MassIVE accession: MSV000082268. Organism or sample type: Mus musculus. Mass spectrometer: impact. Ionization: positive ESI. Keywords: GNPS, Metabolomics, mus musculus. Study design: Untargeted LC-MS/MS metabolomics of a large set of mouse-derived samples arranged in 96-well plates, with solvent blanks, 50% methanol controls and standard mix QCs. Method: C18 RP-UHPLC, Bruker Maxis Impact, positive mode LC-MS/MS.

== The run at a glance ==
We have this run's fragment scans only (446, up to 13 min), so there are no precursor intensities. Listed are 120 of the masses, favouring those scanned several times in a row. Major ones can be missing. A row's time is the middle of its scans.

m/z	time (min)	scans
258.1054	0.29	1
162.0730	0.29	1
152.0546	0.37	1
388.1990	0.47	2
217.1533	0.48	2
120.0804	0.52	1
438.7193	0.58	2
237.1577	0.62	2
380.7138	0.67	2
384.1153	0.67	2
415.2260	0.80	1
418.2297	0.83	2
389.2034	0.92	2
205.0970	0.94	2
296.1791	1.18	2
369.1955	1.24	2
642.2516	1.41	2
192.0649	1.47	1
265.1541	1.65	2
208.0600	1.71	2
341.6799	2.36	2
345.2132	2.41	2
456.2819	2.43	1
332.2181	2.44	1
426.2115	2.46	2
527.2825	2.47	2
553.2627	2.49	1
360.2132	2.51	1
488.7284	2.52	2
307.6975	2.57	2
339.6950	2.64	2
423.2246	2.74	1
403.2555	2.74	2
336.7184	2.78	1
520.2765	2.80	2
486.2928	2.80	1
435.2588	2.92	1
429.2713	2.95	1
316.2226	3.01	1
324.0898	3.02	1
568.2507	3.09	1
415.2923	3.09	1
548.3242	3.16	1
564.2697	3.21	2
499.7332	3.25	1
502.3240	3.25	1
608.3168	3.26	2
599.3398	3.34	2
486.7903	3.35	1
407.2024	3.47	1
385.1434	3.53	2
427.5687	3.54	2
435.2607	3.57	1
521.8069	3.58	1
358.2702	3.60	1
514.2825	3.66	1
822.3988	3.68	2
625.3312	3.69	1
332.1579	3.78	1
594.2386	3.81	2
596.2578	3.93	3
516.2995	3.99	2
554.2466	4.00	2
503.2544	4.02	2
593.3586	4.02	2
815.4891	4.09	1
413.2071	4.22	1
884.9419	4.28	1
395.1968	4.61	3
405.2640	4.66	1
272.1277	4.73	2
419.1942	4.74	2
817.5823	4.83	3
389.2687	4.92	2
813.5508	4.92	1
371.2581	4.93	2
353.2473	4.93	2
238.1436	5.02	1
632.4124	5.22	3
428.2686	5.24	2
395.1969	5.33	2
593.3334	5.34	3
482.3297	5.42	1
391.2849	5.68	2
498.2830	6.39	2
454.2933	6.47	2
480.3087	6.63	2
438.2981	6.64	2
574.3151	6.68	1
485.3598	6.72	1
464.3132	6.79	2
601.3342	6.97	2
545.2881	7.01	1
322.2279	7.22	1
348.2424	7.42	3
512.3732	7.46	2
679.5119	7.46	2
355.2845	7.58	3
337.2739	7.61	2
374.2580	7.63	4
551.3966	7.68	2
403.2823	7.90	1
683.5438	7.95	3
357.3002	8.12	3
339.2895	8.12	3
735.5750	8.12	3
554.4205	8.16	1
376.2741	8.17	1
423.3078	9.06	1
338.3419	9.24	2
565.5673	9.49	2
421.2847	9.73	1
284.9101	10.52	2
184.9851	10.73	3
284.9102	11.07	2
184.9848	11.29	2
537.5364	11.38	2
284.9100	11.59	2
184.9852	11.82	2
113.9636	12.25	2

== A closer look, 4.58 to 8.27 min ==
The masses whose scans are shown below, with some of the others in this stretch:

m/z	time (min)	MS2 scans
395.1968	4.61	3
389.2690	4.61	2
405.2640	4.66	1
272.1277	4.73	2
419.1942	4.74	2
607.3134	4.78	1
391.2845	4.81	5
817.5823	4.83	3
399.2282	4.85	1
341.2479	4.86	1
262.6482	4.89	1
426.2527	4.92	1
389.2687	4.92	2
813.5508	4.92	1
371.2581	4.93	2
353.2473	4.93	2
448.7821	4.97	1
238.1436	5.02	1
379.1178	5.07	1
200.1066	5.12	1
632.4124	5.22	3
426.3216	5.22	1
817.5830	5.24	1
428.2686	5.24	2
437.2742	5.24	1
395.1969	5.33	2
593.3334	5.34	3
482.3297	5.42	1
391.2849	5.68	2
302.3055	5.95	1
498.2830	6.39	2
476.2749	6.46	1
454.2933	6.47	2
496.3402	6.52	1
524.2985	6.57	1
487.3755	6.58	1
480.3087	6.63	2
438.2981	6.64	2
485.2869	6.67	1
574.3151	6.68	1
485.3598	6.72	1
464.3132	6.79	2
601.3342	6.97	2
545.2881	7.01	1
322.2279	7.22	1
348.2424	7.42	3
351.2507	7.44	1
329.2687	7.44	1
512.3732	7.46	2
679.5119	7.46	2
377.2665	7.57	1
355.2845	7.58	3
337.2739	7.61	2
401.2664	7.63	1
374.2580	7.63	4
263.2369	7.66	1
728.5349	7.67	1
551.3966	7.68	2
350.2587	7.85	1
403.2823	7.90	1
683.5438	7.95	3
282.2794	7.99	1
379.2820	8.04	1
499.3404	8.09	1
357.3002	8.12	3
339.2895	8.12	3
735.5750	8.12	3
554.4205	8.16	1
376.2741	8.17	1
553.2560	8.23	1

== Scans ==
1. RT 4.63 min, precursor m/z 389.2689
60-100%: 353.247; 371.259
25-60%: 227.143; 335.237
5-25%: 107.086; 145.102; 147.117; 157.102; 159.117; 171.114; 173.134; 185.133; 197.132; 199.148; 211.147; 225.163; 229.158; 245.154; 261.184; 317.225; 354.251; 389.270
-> Putatively 3alpha,6beta,7beta,12alpha-Tetrahydroxy-5beta-cholan-24-oic Acid (C24H40O6, [M+H-2H2O]+): CC(CCC(=O)O)C1CCC2C3C(O)C(O)C4CC(O)CCC4(C)C3CC(O)C12C Could also be 2b-Hydroxycholate (CC(CCC(=O)O)C1CCC2C3C(O)CC4CC(O)C(O)CC4(C)C3CC(O)C12C).
Annotated peaks:
- 107.086: C8H11+
- 145.102: C11H13+
- 147.117: C11H15+
- 157.102: C12H13+
- 159.117: C12H15+
- 185.133: C14H17+
- 197.132: C15H17+
- 199.148: C15H19+
- 211.147: C16H19+
- 225.163: C17H21+
- 227.143: C16H19O+
- 229.158: C16H21O+
- 245.154: C16H21O2+
- 317.225: C24H29+
- 335.237: C24H31O+ loss of 3 H2O
- 353.247: C24H33O2+ loss of 2 H2O
- 389.270: C24H37O4+ (precursor)

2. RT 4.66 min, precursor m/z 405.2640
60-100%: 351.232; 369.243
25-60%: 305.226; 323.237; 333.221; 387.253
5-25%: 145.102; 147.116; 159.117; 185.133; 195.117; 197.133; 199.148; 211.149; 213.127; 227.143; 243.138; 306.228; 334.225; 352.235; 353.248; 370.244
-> Likely formula C24H36O5 ([M+H]+, ion C24H37O5+). Confidence 0.82.
Annotated peaks:
- 145.102: C11H13+
- 147.116: C11H15+
- 159.117: C12H15+
- 185.133: C14H17+
- 195.117: C15H15+
- 197.133: C15H17+
- 199.148: C15H19+
- 211.149: C16H19+
- 213.127: C15H17O+
- 227.143: C16H19O+
- 243.138: C16H19O2+
- 305.226: C23H29+
- 323.237: C23H31O+
- 333.221: C24H29O+
- 351.232: C24H31O2+ loss of 3 H2O
- 369.243: C24H33O3+ loss of 2 H2O
- 387.253: C24H35O4+ loss of H2O
Possible structures for C24H36O5 [M+H]+ (probability):
- 12alpha-hydroxy-3,7-diketocholanic acid, CC(CCC(=O)O)C1CCC2C3C(=O)CC4CC(=O)CCC4(C)C3CC(O)C12C, p=15%
- 3alpha,12alpha-Dihydroxy-6-oxo-5beta-chol-7-en-24-oic Acid, CC(CCC(=O)O)C1CCC2C3=CC(=O)C4CC(O)CCC4(C)C3CC(O)C21C, p=9%
- 6,7-diketolithocholic acid, CC(CCC(=O)O)C1CCC2C3C(=O)C(=O)C4CC(O)CCC4(C)C3CCC12C, p=4%
- 3alpha-Hydroxy-1,7-dioxo-5beta-cholan-24-oic Acid, CC(CCC(=O)O)C1CCC2C3C(=O)CC4CC(O)CC(=O)C4(C)C3CCC12C, p=4%
- 2beta,3beta-Dihydroxy-6-oxo-5alpha-chol-7-en-24-oic acid, CC(CCC(=O)O)C1CCC2C3=CC(=O)C4CC(O)C(O)CC4(C)C3CCC21C, p=3%
- none of these, p=65%

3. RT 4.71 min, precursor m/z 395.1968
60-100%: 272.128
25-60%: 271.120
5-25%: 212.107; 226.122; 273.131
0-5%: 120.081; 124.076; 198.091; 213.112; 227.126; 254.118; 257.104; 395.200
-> Best ion formula, uncertain: C23H27N2O4+. Confidence 0.59.
Annotated peaks:
- 212.107: C14H14NO+
- 226.122: C15H16NO+
- 254.118: C16H16NO2+
- 271.120: C16H17NO3+•
- 272.128: C16H18NO3+
- 395.200: C23H27N2O4+ (precursor)

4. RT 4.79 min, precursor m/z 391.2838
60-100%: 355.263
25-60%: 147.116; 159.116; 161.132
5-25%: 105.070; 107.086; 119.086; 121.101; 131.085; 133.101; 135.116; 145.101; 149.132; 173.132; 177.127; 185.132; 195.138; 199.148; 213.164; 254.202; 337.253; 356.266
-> Likely formula C24H38O4 ([M+H]+, ion C24H39O4+). Confidence 0.81.
Annotated peaks:
- 105.070: C8H9+
- 107.086: C8H11+
- 119.086: C9H11+
- 121.101: C9H13+
- 131.085: C10H11+
- 133.101: C10H13+
- 135.116: C10H15+
- 145.101: C11H13+
- 147.116: C11H15+
- 149.132: C11H17+
- 159.116: C12H15+
- 161.132: C12H17+
- 173.132: C13H17+
- 177.127: C12H17O+
- 185.132: C14H17+
- 195.138: C12H19O2+
- 199.148: C15H19+
- 213.164: C16H21+
- 254.202: C19H26+•
- 337.253: C24H33O+ loss of 3 H2O
- 355.263: C24H35O2+ loss of 2 H2O
Possible structures (probability):
- CC(CCC(=O)O)C1CCC2C3CC(=O)C4CC(O)CCC4(C)C3CCC12C as [M+H]+, p=16%
- 3beta,7beta-Dihydroxychol-5-en-24-oic Acid, CC(CCC(=O)O)C1CCC2C3C(O)C=C4CC(O)CCC4(C)C3CCC12C as [M+H]+, p=6%
- Muricholic acid, CC(CCC(=O)O)C1CCC2C3C(O)C(O)C4CC(O)CCC4(C)C3CCC12C as [M+H-H2O]+, p=4%
- 12alpha-hydroxy-3-oxo-5beta-cholan-24-oate, CC(CCC(=O)O)C1CCC2C3CCC4CC(=O)CCC4(C)C3CC(O)C12C as [M+H]+, p=4%
- none of these, p=70%

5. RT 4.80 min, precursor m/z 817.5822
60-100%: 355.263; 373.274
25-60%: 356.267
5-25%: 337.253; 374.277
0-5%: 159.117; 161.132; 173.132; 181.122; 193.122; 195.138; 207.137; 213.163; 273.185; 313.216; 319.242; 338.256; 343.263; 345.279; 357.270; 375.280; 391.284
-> The ion is C48H81O10+. Confidence 1.00.
Annotated peaks:
- 159.117: C12H15+
- 337.253: C24H33O+
- 355.263: C24H35O2+
- 373.274: C24H37O3+

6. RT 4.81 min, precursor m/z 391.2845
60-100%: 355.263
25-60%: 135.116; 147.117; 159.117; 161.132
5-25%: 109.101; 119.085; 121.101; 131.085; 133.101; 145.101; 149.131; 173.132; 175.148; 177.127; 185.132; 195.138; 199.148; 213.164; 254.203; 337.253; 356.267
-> Likely formula C24H38O4 ([M+H]+, ion C24H39O4+). Confidence 0.81.
Annotated peaks:
- 109.101: C8H13+
- 119.085: C9H11+
- 121.101: C9H13+
- 131.085: C10H11+
- 133.101: C10H13+
- 135.116: C10H15+
- 145.101: C11H13+
- 147.117: C11H15+
- 149.131: C11H17+
- 159.117: C12H15+
- 161.132: C12H17+
- 173.132: C13H17+
- 175.148: C13H19+
- 177.127: C12H17O+
- 185.132: C14H17+
- 195.138: C12H19O2+
- 199.148: C15H19+
- 213.164: C16H21+
- 254.203: C19H26+•
- 337.253: C24H33O+ loss of 3 H2O
- 355.263: C24H35O2+ loss of 2 H2O
Possible structures (probability):
- CC(CCC(=O)O)C1CCC2C3CC(=O)C4CC(O)CCC4(C)C3CCC12C as [M+H]+, p=16%
- 3beta,7beta-Dihydroxychol-5-en-24-oic Acid, CC(CCC(=O)O)C1CCC2C3C(O)C=C4CC(O)CCC4(C)C3CCC12C as [M+H]+, p=6%
- Muricholic acid, CC(CCC(=O)O)C1CCC2C3C(O)C(O)C4CC(O)CCC4(C)C3CCC12C as [M+H-H2O]+, p=4%
- 12alpha-hydroxy-3-oxo-5beta-cholan-24-oate, CC(CCC(=O)O)C1CCC2C3CCC4CC(=O)CCC4(C)C3CC(O)C12C as [M+H]+, p=4%
- none of these, p=70%

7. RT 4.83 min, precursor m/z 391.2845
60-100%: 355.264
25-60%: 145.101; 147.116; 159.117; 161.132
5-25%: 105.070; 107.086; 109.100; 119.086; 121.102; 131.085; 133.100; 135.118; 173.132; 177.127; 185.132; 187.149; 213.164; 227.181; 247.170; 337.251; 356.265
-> Likely formula C24H38O4 ([M+H]+, ion C24H39O4+). Confidence 0.80.
Annotated peaks:
- 105.070: C8H9+
- 107.086: C8H11+
- 109.100: C8H13+
- 119.086: C9H11+
- 121.102: C9H13+
- 131.085: C10H11+
- 133.100: C10H13+
- 145.101: C11H13+
- 147.116: C11H15+
- 159.117: C12H15+
- 161.132: C12H17+
- 173.132: C13H17+
- 177.127: C12H17O+
- 185.132: C14H17+
- 213.164: C16H21+
- 247.170: C16H23O2+
- 337.251: C24H33O+ loss of 3 H2O
- 355.264: C24H35O2+ loss of 2 H2O
Possible structures (probability):
- CC(CCC(=O)O)C1CCC2C3CC(=O)C4CC(O)CCC4(C)C3CCC12C as [M+H]+, p=16%
- 3beta,7beta-Dihydroxychol-5-en-24-oic Acid, CC(CCC(=O)O)C1CCC2C3C(O)C=C4CC(O)CCC4(C)C3CCC12C as [M+H]+, p=6%
- Muricholic acid, CC(CCC(=O)O)C1CCC2C3C(O)C(O)C4CC(O)CCC4(C)C3CCC12C as [M+H-H2O]+, p=4%
- 12alpha-hydroxy-3-oxo-5beta-cholan-24-oate, CC(CCC(=O)O)C1CCC2C3CCC4CC(=O)CCC4(C)C3CC(O)C12C as [M+H]+, p=4%
- none of these, p=70%

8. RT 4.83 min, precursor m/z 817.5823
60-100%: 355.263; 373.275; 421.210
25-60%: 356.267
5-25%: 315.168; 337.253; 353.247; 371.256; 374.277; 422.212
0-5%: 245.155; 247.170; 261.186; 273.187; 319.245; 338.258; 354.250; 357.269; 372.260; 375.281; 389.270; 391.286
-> The ion is C48H81O10+. Confidence 1.00.
Annotated peaks:
- 247.170: C16H23O2+
- 337.253: C24H33O+
- 353.247: C24H33O2+
- 355.263: C24H35O2+
- 373.275: C24H37O3+

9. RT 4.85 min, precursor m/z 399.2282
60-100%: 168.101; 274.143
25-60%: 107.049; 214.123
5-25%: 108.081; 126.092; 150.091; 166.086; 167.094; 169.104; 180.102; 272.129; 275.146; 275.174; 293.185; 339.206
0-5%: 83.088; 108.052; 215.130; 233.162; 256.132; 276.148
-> Likely formula C23H30N2O4 ([M+H]+, ion C23H31N2O4+). Confidence 0.95.
Annotated peaks:
- 107.049: C7H7O+
- 108.081: C7H10N+
- 126.092: C7H12NO+
- 150.091: C9H12NO+
- 166.086: C9H12NO2+
- 168.101: C9H14NO2+
- 180.102: C10H14NO2+
- 214.123: C14H16NO+
- 272.129: C16H18NO3+
- 274.143: C16H20NO3+
- 339.206: C21H27N2O2+ loss of C2H4O2

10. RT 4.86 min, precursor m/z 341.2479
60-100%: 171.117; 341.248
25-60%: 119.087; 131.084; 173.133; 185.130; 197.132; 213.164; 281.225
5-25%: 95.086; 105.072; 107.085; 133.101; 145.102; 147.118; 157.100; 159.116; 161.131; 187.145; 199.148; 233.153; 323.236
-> The ion is C23H33O2+. Confidence 0.99.
Annotated peaks:
- 95.086: C7H11+
- 107.085: C8H11+
- 133.101: C10H13+
- 145.102: C11H13+
- 157.100: C12H13+
- 171.117: C13H15+
- 173.133: C13H17+
- 197.132: C15H17+
- 199.148: C15H19+
- 213.164: C16H21+
- 233.153: C15H21O2+
- 281.225: C21H29+ loss of C2H4O2
- 323.236: C23H31O+ loss of H2O
- 341.248: C23H33O2+ (precursor)
Possible structures (probability):
- CC=C1CCC2C(=C1C)CC1C2CC=C2CC(OC(C)=O)CCC21C as [M+H]+, p=15%
- CC12CCC(O)CC1=CCC1C2CCC2(C)C(c3ccoc3)CCC12 as [M+H]+, p=5%
- CC(=O)OC1CCC2(C)C(CCC3C4=CCC(C(C)=O)C4(C)CCC32)C1 as [M+H-H2O]+, p=4%
- none of these, p=76%

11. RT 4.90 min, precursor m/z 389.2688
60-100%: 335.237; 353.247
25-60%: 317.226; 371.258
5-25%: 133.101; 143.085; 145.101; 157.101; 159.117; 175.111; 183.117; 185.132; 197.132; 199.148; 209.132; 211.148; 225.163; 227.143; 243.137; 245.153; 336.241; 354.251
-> The ion is C24H37O4+. Confidence 1.00. Likely class: Steroids and steroid derivatives.
Annotated peaks:
- 133.101: C10H13+
- 143.085: C11H11+
- 145.101: C11H13+
- 157.101: C12H13+
- 159.117: C12H15+
- 175.111: C12H15O+
- 183.117: C14H15+
- 185.132: C14H17+
- 197.132: C15H17+
- 199.148: C15H19+
- 209.132: C16H17+
- 211.148: C16H19+
- 225.163: C17H21+
- 227.143: C16H19O+
- 243.137: C16H19O2+
- 245.153: C16H21O2+
- 317.226: C24H29+
- 335.237: C24H31O+ loss of 3 H2O
- 353.247: C24H33O2+ loss of 2 H2O
- 371.258: C24H35O3+ loss of H2O

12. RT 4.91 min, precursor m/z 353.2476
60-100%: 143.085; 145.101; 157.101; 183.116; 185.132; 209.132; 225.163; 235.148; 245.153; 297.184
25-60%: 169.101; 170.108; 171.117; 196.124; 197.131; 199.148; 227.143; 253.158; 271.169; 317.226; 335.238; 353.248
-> The ion is C24H33O2+. Confidence 1.00. Likely class: Steroids and steroid derivatives. Possibly formed in the source.
Annotated peaks:
- 143.085: C11H11+
- 145.101: C11H13+
- 157.101: C12H13+
- 169.101: C13H13+
- 170.108: C13H14+•
- 171.117: C13H15+
- 183.116: C14H15+
- 185.132: C14H17+
- 196.124: C15H16+•
- 199.148: C15H19+
- 209.132: C16H17+
- 225.163: C17H21+
- 227.143: C16H19O+
- 235.148: C18H19+
- 245.153: C16H21O2+
- 271.169: C18H23O2+ loss of C6H10
- 297.184: C20H25O2+ loss of C4H8
- 317.226: C24H29+ loss of 2 H2O
- 353.248: C24H33O2+ (precursor)

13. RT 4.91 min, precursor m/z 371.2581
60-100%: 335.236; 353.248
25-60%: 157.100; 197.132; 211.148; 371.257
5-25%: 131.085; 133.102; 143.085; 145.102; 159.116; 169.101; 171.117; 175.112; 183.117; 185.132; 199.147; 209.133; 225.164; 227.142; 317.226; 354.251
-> The ion is C24H35O3+. Possibly formed in the source. Confidence 1.00.
Annotated peaks:
- 131.085: C10H11+
- 133.102: C10H13+
- 143.085: C11H11+
- 145.102: C11H13+
- 157.100: C12H13+
- 159.116: C12H15+
- 169.101: C13H13+
- 171.117: C13H15+
- 175.112: C12H15O+
- 183.117: C14H15+
- 185.132: C14H17+
- 197.132: C15H17+
- 199.147: C15H19+
- 209.133: C16H17+
- 211.148: C16H19+
- 225.164: C17H21+
- 227.142: C16H19O+
- 317.226: C24H29+ loss of 3 H2O
- 335.236: C24H31O+ loss of 2 H2O
- 353.248: C24H33O2+ loss of H2O
- 371.257: C24H35O3+ (precursor)

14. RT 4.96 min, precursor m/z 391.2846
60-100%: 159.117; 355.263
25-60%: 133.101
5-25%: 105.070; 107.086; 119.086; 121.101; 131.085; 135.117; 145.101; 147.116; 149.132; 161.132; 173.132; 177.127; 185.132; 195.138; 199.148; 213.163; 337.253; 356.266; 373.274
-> The ion is C24H39O4+. Confidence 1.00.
Annotated peaks:
- 105.070: C8H9+
- 107.086: C8H11+
- 119.086: C9H11+
- 121.101: C9H13+
- 131.085: C10H11+
- 133.101: C10H13+
- 135.117: C10H15+
- 145.101: C11H13+
- 147.116: C11H15+
- 149.132: C11H17+
- 159.117: C12H15+
- 161.132: C12H17+
- 173.132: C13H17+
- 177.127: C12H17O+
- 185.132: C14H17+
- 195.138: C12H19O2+
- 199.148: C15H19+
- 213.163: C16H21+
- 337.253: C24H33O+ loss of 3 H2O
- 355.263: C24H35O2+ loss of 2 H2O
- 373.274: C24H37O3+ loss of H2O

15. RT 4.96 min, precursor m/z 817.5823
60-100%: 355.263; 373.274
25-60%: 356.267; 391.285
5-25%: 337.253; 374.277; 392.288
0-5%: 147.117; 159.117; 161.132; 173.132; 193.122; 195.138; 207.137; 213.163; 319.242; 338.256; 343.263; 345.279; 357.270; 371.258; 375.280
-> The ion is C48H81O10+. Confidence 1.00. Likely class: Steroids and steroid derivatives.
Annotated peaks:
- 159.117: C12H15+
- 337.253: C24H33O+
- 355.263: C24H35O2+
- 373.274: C24H37O3+
- 391.285: C24H39O4+

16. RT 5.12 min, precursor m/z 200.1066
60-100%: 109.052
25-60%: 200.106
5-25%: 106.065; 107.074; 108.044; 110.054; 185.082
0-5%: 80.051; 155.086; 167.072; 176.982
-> Likely formula C13H13NO ([M+H]+, ion C13H14NO+). Confidence 1.00. Likely class: Benzene and substituted derivatives.
Annotated peaks:
- 106.065: C7H8N+ loss of C6H6O
- 107.074: C7H9N+•
- 108.044: C6H6NO+ loss of C7H8
- 109.052: C6H7NO+•
- 200.106: C13H14NO+ (precursor)

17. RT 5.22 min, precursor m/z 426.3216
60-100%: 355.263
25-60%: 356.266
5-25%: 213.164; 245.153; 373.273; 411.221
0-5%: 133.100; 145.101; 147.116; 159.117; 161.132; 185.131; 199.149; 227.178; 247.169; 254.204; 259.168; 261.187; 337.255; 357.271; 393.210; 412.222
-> [M+NH4]+ of C24H40O5: cholic acid, CC(CCC(=O)O)C1CCC2C3C(O)CC4CC(O)CCC4(C)C3CC(O)C12C, or an isomer much like it. Confidence 1.00.
Annotated peaks:
- 145.101: C11H13+
- 147.116: C11H15+
- 159.117: C12H15+
- 199.149: C15H19+
- 213.164: C16H21+
- 355.263: C24H35O2+
- 373.273: C24H37O3+ loss of 2 H2O + NH3
Possible structures for C24H40O5 [M+NH4]+ (probability):
- cholic acid, CC(CCC(=O)O)C1CCC2C3C(O)CC4CC(O)CCC4(C)C3CC(O)C12C, p=43%
- CC(CCC(=O)O)C1C(O)CC2C3C(O)CC4CCCCC4(C)C3CC(O)C21C, p=6%
- CC(CCC(=O)O)C1CC(O)C2C3CCC4CC(O)CCC4(C)C3C(O)CC12C, p=6%
- avicholic acid, CC(CCC(=O)O)C1C(O)CC2C3C(O)CC4CC(O)CCC4(C)C3CCC21C, p=5%
- CC(CCC(=O)O)C1CCC2C3C(O)CC4CC(O)CCC4(C)C3C(O)CC12C, p=3%
- none of these, p=37%

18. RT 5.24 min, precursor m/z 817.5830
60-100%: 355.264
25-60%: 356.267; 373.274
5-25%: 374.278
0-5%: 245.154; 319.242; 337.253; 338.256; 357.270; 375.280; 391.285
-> Comes out with scan 17, and together they fit one molecule, C24H40O5, as [M+NH4]+ there and [2M+H]+ here. That would make the ion C48H81O10+.
Annotated peaks:
- 355.264: C24H35O2+
- 373.274: C24H37O3+

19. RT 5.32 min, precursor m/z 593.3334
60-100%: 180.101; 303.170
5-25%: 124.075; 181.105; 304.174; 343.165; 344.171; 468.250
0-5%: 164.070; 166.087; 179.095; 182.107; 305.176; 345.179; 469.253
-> Likely formula C33H44N4O6 ([M+H]+, ion C33H45N4O6+). Confidence 0.99.
Annotated peaks:
- 124.075: C7H10NO+
- 180.101: C10H14NO2+
- 303.170: C17H23N2O3+
- 343.165: C19H23N2O4+
Possible structures for C33H44N4O6 [M+H]+ (probability):
- Urobilinogen, CCC1=C(C)C(Cc2[nH]c(Cc3[nH]c(CC4NC(=O)C(C)=C4CC)c(C)c3CCC(=O)O)c(CCC(=O)O)c2C)NC1=O, p=47%
- CCC1=C(C)C(Cc2[nH]c(Cc3[nH]c(CC4NC(=O)C(CC)=C4C)c(C)c3CCC(=O)O)c(CCC(=O)O)c2C)NC1=O, p=14%
- none of these, p=39%

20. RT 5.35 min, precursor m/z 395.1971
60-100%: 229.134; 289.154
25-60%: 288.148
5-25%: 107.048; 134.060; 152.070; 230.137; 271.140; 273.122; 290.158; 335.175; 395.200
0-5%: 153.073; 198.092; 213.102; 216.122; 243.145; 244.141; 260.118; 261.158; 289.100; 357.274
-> Likely formula C23H26N2O4 ([M+H]+, ion C23H27N2O4+). Confidence 0.93.
Annotated peaks:
- 107.048: C7H7O+
- 134.060: C8H8NO+
- 152.070: C8H10NO2+
- 229.134: C14H17N2O+
- 289.154: C16H21N2O3+
- 335.175: C21H23N2O2+ loss of C2H4O2
- 395.200: C23H27N2O4+ (precursor)

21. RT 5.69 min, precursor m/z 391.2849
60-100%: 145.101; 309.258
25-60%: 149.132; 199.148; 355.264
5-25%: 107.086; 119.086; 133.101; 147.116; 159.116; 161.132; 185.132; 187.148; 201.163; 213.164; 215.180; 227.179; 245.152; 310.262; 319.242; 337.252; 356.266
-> Level 2: 12-Ketolithocholic acid | C24H38O4 | [M+H]+ | CC(CCC(=O)O)C1CCC2C3CCC4CC(O)CCC4(C)C3CC(=O)C12C Stereochemistry is not determined.
Annotated peaks:
- 107.086: C8H11+
- 119.086: C9H11+
- 133.101: C10H13+
- 145.101: C11H13+
- 147.116: C11H15+
- 149.132: C11H17+
- 159.116: C12H15+
- 161.132: C12H17+
- 185.132: C14H17+
- 187.148: C14H19+
- 199.148: C15H19+
- 201.163: C15H21+
- 213.164: C16H21+
- 215.180: C16H23+
- 227.179: C17H23+
- 309.258: C23H33+
- 319.242: C24H31+
- 337.252: C24H33O+ loss of 3 H2O

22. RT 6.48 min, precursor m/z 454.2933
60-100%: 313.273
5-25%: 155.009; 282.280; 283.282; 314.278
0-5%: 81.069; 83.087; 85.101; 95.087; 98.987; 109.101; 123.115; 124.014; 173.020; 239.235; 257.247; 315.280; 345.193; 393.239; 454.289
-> LPE 16:0, C21H44NO7P, [M+H]+; lysophosphatidylethanolamine by its class-specific fragments. The spectrum gives chain length, not branching or attachment site.
Annotated peaks:
- 313.273: C19H37O3+
- 454.289: C21H45NO7P+ (precursor)

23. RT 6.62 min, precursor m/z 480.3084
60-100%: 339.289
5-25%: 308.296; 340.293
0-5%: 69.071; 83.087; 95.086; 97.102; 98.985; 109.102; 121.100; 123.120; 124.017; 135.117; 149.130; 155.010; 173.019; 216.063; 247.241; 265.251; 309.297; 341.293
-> Level 3: LPE 18:1 | C23H46NO7P | [M+H]+. Double-bond position and branching are not determined.
Annotated peaks:
- 339.289: C21H39O3+

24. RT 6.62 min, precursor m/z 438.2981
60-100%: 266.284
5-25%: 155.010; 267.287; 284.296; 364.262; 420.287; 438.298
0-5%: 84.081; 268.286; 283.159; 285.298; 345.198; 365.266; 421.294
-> Tentative: LPE O-16:1 (C21H44NO6P, [M+H]+). The chain is known only by its carbons and double bonds.
Annotated peaks:
- 84.081: C5H10N+
- 155.010: C3H8O5P+
- 266.284: C18H36N+
- 284.296: C18H38NO+
- 364.262: C18H39NO4P+ loss of C3H6O2
- 420.287: C21H43NO5P+ loss of H2O
- 438.298: C21H45NO6P+ (precursor)

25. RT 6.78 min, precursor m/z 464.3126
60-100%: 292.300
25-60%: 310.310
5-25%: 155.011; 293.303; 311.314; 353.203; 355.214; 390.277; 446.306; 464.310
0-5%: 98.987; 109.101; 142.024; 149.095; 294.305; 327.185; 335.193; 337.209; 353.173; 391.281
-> Likely formula C23H46NO6P ([M+H]+, ion C23H47NO6P+). Confidence 0.98.
Annotated peaks:
- 109.101: C8H13+
- 155.011: C3H8O5P+
- 292.300: C20H38N+
- 310.310: C20H40NO+
- 390.277: C20H41NO4P+ loss of C3H6O2
- 464.310: C23H47NO6P+ (precursor)
Possible structures for C23H46NO6P [M+H]+ (probability):
- CCCCCC=CCC=CCCCCCCCCNCCOP(=O)(O)OCC(O)CO (in silico), p=14%
- none of these, p=86%

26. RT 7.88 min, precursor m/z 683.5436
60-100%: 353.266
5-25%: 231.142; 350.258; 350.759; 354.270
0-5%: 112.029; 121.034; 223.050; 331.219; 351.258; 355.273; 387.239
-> The ion is C38H76NaO8+. Confidence 0.99.
Annotated peaks:
- 353.266: C19H38NaO4+

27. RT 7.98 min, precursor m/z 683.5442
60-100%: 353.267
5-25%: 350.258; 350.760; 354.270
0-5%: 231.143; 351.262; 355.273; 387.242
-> The ion is C38H76NaO8+. Confidence 0.99.
Annotated peaks:
- 353.267: C19H38NaO4+

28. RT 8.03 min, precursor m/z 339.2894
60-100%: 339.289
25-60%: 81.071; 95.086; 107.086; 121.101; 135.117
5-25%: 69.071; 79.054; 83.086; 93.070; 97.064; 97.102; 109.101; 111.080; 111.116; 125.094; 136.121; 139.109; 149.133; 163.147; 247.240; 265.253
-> The ion is C21H39O3+. Confidence 1.00.
Annotated peaks:
- 79.054: C6H7+
- 81.071: C6H9+
- 83.086: C6H11+
- 93.070: C7H9+
- 95.086: C7H11+
- 97.064: C6H9O+
- 97.102: C7H13+
- 107.086: C8H11+
- 109.101: C8H13+
- 111.080: C7H11O+
- 111.116: C8H15+
- 121.101: C9H13+
- 135.117: C10H15+
- 149.133: C11H17+
- 163.147: C12H19+
- 265.253: C18H33O+ loss of C3H6O2
- 339.289: C21H39O3+ (precursor)

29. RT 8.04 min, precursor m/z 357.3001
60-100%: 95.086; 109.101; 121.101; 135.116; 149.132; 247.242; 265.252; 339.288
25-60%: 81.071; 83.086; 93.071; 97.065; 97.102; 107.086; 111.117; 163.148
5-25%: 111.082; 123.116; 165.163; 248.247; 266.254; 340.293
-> C21H40O4, seen as [M+H]+: MG 18:1.
Annotated peaks:
- 83.086: C6H11+
- 95.086: C7H11+
- 97.065: C6H9O+
- 97.102: C7H13+
- 107.086: C8H11+
- 109.101: C8H13+
- 111.117: C8H15+
- 121.101: C9H13+
- 123.116: C9H15+
- 149.132: C11H17+
- 163.148: C12H19+
- 165.163: C12H21+
- 247.242: C18H31+
- 265.252: C18H33O+ loss of C3H8O3
- 339.288: C21H39O3+ loss of H2O

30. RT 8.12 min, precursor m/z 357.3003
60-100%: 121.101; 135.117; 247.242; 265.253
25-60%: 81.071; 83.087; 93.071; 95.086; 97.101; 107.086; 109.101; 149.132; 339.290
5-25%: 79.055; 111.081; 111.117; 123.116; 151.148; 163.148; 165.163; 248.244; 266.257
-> Lipid MG 18:1 (C21H40O4, [M+H]+), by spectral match.
Annotated peaks:
- 81.071: C6H9+
- 93.071: C7H9+
- 95.086: C7H11+
- 97.101: C7H13+
- 107.086: C8H11+
- 109.101: C8H13+
- 111.081: C7H11O+
- 111.117: C8H15+
- 121.101: C9H13+
- 123.116: C9H15+
- 135.117: C10H15+
- 149.132: C11H17+
- 151.148: C11H19+
- 163.148: C12H19+
- 165.163: C12H21+
- 247.242: C18H31+
- 265.253: C18H33O+ loss of C3H8O3
- 339.290: C21H39O3+ loss of H2O

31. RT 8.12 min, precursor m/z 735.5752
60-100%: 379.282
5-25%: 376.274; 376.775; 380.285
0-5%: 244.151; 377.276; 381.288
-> Appears at about the same time as scan 29, and the two masses fit one molecule, C21H40O4, as [M+H]+ there and [2M+Na]+ here. So this ion is probably C42H80NaO8+.
Annotated peaks:
- 379.282: C21H40NaO4+

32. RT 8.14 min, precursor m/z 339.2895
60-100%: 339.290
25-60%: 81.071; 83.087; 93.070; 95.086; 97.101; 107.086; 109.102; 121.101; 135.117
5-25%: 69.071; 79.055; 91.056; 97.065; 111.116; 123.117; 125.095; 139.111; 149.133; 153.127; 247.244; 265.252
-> Elutes with scan 29, and the two masses fit one molecule, C21H40O4, as [M+H]+ there and [M+H-H2O]+ here. The ion is then C21H39O3+.
Annotated peaks:
- 93.070: C7H9+
- 95.086: C7H11+
- 97.065: C6H9O+
- 97.101: C7H13+
- 107.086: C8H11+
- 109.102: C8H13+
- 111.116: C8H15+
- 121.101: C9H13+
- 123.117: C9H15+
- 125.095: C8H13O+
- 135.117: C10H15+
- 149.133: C11H17+
- 153.127: C10H17O+
- 265.252: C18H33O+ loss of C3H6O2
- 339.290: C21H39O3+ (precursor)

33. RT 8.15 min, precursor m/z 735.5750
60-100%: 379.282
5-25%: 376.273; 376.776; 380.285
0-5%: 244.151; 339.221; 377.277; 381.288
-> Appears at about the same time as scan 29, and together they fit one molecule, C21H40O4, as [M+H]+ there and [2M+Na]+ here. The ion is then C42H80NaO8+.
Annotated peaks:
- 379.282: C21H40NaO4+

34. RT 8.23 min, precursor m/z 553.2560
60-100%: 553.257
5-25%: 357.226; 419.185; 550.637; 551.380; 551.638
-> Best ion formula, uncertain: C33H38NaO6+.

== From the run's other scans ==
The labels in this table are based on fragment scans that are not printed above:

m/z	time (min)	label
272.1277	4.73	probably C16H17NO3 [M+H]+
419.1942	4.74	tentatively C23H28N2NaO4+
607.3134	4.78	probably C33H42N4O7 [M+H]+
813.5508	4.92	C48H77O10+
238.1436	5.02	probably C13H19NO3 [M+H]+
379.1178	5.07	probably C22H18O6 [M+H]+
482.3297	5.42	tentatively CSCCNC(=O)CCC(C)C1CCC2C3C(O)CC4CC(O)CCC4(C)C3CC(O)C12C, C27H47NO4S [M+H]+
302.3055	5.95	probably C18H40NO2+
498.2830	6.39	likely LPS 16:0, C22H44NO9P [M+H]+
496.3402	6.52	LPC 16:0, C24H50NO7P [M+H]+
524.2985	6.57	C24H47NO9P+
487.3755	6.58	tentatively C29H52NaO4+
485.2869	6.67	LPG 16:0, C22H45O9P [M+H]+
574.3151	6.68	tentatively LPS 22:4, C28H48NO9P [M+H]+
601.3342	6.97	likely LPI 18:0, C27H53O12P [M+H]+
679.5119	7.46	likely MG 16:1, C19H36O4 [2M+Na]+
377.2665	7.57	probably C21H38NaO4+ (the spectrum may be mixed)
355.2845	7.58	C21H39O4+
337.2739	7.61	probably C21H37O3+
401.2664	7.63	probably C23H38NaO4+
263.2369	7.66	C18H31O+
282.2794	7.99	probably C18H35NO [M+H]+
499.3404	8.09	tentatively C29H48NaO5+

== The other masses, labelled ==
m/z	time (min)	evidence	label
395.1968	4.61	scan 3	tentatively C23H27N2O4+
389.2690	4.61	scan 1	putatively 3alpha,6beta,7beta,12alpha-Tetrahydroxy-5beta-cholan-24-oic Acid or an isomer, C24H40O6 [M+H-2H2O]+
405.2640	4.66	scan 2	probably C24H36O5 [M+H]+
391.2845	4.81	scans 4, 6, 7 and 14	probably C24H38O4 [M+H]+
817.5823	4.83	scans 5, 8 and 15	C48H81O10+
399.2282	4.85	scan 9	probably C23H30N2O4 [M+H]+
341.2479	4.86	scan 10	C23H33O2+
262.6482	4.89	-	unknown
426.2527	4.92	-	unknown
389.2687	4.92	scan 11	C24H37O4+
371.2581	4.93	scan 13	C24H35O3+
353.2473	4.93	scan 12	C24H33O2+
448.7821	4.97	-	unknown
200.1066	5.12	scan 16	probably C13H13NO [M+H]+
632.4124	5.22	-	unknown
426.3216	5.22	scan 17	cholic acid or an isomer, C24H40O5 [M+NH4]+
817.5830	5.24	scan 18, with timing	probably [2M+H]+ of the molecule that gives 426.3216 (cholic acid or an isomer)
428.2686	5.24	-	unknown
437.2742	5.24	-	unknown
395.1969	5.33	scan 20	probably C23H26N2O4 [M+H]+
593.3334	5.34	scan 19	probably C33H44N4O6 [M+H]+
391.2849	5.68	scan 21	putatively 12-Ketolithocholic acid, C24H38O4 [M+H]+
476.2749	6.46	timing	probably [M+Na]+ of the molecule that gives 454.2933 (LPE 16:0)
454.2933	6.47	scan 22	LPE 16:0, C21H44NO7P [M+H]+
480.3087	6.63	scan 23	LPE 18:1, C23H46NO7P [M+H]+
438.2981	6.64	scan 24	tentatively LPE O-16:1 or an isomer, C21H44NO6P [M+H]+
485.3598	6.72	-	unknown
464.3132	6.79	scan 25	probably C23H46NO6P [M+H]+
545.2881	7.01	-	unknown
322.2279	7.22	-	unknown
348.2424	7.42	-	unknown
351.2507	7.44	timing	probably [M+Na]+ of the molecule that gives 679.5119 (likely MG 16:1)
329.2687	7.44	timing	probably [M+H]+ of the molecule that gives 679.5119 (likely MG 16:1)
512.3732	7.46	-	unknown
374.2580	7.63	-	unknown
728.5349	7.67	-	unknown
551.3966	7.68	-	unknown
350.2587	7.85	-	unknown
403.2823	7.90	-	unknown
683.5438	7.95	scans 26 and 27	C38H76NaO8+
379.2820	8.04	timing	probably [M+Na]+ of the molecule that gives 357.3002 (putatively MG 18:1)
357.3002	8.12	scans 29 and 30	putatively MG 18:1, C21H40O4 [M+H]+
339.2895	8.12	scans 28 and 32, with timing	probably [M+H-H2O]+ of the molecule that gives 357.3002 (putatively MG 18:1)
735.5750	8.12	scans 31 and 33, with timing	probably [2M+Na]+ of the molecule that gives 357.3002 (putatively MG 18:1)
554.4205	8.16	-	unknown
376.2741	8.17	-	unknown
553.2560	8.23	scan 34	tentatively C33H38NaO6+

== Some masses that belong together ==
- At 5.22 min, 2 masses probably come from one molecule, cholic acid or an isomer (C24H40O5): 426.3216 [M+NH4]+ and 817.5830 [2M+H]+.
- At 6.47 min, 2 masses probably come from one molecule, LPE 16:0 (C21H44NO7P): 454.2933 [M+H]+ and 476.2749 [M+Na]+.
- At 7.46 min, 3 masses probably come from one molecule, likely MG 16:1 (C19H36O4): 679.5119 [2M+Na]+, 329.2687 [M+H]+ and 351.2507 [M+Na]+.
- At 8.12 min, 4 masses probably come from one molecule, putatively MG 18:1 (C21H40O4): 357.3002 [M+H]+, 379.2820 [M+Na]+, 339.2895 [M+H-H2O]+ and 735.5750 [2M+Na]+.